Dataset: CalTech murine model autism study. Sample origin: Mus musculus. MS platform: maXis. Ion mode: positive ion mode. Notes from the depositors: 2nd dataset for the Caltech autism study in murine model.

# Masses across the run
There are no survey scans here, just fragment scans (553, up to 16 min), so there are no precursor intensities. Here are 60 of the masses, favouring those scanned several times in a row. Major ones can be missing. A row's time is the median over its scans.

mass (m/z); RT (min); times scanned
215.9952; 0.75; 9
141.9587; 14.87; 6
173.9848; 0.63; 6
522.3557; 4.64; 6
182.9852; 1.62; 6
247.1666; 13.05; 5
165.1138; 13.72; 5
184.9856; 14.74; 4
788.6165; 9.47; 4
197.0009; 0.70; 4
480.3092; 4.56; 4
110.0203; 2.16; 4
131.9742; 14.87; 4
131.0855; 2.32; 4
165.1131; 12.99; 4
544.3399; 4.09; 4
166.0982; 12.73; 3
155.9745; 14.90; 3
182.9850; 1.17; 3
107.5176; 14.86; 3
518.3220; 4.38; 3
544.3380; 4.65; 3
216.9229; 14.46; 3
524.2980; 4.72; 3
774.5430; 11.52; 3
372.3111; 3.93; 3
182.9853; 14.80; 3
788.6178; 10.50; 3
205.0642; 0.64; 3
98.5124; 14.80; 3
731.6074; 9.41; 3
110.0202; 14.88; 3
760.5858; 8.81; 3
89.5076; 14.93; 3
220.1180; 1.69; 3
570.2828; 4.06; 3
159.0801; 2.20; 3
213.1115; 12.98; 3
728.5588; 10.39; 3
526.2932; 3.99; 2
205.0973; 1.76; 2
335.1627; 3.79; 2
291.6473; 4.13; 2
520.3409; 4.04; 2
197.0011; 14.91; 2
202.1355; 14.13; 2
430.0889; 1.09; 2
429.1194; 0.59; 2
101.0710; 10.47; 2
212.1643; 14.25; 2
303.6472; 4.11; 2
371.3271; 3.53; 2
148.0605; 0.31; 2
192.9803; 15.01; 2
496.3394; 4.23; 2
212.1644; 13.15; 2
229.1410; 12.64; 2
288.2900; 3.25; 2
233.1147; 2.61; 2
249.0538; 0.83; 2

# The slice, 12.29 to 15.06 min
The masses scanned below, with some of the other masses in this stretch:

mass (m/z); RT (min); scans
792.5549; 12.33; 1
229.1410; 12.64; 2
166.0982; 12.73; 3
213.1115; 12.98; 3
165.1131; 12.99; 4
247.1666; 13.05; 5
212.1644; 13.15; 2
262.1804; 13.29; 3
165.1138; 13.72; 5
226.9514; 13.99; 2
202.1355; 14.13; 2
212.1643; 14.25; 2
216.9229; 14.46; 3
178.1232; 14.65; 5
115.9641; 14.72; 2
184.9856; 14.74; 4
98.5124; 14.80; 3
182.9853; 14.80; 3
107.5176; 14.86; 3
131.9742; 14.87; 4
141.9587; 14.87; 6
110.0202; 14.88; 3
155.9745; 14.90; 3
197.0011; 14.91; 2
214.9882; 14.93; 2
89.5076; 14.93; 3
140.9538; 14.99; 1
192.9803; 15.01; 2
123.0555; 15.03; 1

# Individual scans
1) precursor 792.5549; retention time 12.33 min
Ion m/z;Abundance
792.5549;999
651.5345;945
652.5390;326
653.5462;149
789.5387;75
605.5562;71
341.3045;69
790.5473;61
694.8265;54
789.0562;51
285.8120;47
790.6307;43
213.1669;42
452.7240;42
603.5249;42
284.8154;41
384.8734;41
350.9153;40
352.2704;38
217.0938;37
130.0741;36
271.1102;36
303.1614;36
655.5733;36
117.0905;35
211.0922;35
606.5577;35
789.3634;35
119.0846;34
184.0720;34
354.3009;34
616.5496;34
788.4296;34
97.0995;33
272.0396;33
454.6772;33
Lipid: PE 40:6 (C45H78NO8P, [M+H]+).
Peak assignments: 341.3045: C21H41O3+; 651.5345: C43H71O4+ (C2H8NO4P lost); 792.5549: C45H79NO8P+ precursor

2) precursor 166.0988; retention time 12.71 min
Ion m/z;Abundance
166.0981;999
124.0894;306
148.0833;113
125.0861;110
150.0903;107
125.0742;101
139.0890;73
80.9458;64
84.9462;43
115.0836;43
Best ion formula, uncertain: C8H12N3O+. A better scan would help confirm this.

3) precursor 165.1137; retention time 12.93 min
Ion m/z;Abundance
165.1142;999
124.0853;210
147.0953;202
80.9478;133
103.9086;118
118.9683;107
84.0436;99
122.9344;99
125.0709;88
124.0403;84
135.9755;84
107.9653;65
Best ion formula, uncertain: C8H13N4+. A better scan would help confirm this.

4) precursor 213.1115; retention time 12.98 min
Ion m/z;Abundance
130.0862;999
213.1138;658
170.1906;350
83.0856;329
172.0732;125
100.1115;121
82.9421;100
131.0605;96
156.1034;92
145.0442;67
By mass alone: 83.0856 C6H11+.

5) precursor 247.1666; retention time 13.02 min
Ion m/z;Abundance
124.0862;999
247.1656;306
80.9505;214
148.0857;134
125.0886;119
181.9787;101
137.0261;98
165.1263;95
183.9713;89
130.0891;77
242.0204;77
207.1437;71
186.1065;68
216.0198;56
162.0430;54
Best ion formula, uncertain: C12H19N6+. A better scan would help confirm this.
Peak assignments: 124.0862: C6H10N3+ (C6H9N3 lost); 148.0857: C8H10N3+ (C4H9N3 lost); 247.1656: C12H19N6+ precursor

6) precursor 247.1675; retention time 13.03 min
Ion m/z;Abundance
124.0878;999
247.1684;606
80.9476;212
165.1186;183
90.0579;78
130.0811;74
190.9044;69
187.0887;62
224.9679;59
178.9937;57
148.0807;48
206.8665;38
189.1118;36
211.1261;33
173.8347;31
Best ion formula, uncertain: C12H19N6+. A better scan would help confirm this.
Peak assignments: 124.0878: C6H10N3+ (C6H9N3 lost); 247.1684: C12H19N6+ precursor

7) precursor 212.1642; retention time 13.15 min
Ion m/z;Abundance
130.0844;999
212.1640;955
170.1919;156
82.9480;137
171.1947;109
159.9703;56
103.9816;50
The ion is C12H22NO2+. A better scan would help confirm this.

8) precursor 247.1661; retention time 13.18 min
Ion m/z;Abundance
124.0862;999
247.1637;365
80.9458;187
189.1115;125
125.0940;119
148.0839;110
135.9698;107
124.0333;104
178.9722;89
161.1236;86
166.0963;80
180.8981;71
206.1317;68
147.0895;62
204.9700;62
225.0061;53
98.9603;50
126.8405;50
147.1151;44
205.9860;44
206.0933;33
The ion is C12H19N6+. A better scan would help confirm this.
Peak assignments: 124.0862: C6H10N3+ (C6H9N3 lost); 247.1637: C12H19N6+ precursor

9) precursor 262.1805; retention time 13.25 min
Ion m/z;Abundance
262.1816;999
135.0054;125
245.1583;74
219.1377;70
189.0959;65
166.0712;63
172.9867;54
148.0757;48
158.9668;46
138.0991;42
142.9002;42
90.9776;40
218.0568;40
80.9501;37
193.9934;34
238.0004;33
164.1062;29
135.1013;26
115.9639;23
The ion is C16H24NO2+. A better scan would help confirm this.

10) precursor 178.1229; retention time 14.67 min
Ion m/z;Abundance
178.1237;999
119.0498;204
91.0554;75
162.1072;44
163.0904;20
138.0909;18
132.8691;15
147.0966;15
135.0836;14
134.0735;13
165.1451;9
The ion is C11H16NO+.
Peak assignments: 91.0554: C7H7+ (C4H9NO lost); 119.0498: C8H7O+ (C3H9N lost); 138.0909: C8H12NO+ (C3H4 lost); 178.1237: C11H16NO+ precursor

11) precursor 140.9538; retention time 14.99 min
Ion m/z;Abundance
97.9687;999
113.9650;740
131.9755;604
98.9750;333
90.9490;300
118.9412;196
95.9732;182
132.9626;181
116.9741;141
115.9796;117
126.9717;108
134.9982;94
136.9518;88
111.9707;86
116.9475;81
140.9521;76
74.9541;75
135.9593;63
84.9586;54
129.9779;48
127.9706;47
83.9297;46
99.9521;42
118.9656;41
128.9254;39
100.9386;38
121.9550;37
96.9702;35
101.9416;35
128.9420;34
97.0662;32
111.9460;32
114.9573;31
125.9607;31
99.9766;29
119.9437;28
Reads as inorganic or metal-containing ion.

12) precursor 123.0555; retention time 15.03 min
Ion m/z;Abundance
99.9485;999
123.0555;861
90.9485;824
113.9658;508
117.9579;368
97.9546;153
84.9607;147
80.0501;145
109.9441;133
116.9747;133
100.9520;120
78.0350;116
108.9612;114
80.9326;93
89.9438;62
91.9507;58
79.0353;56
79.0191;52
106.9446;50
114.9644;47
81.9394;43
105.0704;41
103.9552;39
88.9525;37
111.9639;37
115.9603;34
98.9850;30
Best ion formula, uncertain: C6H7N2O+. A better scan would help confirm this. Some main peaks are unassigned, so the spectrum may be mixed.

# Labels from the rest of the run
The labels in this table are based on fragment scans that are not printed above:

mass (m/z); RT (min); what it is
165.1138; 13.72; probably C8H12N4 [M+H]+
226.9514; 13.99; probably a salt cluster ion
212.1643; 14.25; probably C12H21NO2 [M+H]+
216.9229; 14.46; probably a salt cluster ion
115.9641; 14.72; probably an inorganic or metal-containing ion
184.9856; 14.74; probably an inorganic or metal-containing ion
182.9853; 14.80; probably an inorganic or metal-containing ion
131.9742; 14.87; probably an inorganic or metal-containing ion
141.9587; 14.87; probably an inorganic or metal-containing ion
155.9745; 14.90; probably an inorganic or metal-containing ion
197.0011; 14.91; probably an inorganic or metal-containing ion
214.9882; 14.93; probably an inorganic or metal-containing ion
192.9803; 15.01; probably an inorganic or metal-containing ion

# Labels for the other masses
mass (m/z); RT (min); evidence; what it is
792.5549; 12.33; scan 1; PE 40:6, C45H78NO8P [M+H]+
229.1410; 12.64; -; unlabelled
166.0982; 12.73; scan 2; tentatively C8H12N3O+
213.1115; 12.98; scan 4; unlabelled
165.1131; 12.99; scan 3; tentatively C8H13N4+
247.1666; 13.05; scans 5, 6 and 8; tentatively C12H19N6+
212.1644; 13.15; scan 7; probably C12H22NO2+
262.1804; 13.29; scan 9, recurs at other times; probably C16H24NO2+ (perhaps background, or a peak's tail)
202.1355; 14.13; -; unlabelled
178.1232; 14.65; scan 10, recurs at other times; C11H16NO+ (perhaps background, or a peak's tail)
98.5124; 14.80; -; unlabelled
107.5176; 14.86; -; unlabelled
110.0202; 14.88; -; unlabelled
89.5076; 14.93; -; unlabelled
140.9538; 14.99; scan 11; probably an inorganic or metal-containing ion
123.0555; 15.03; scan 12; tentatively C6H7N2O+ (the spectrum may be mixed)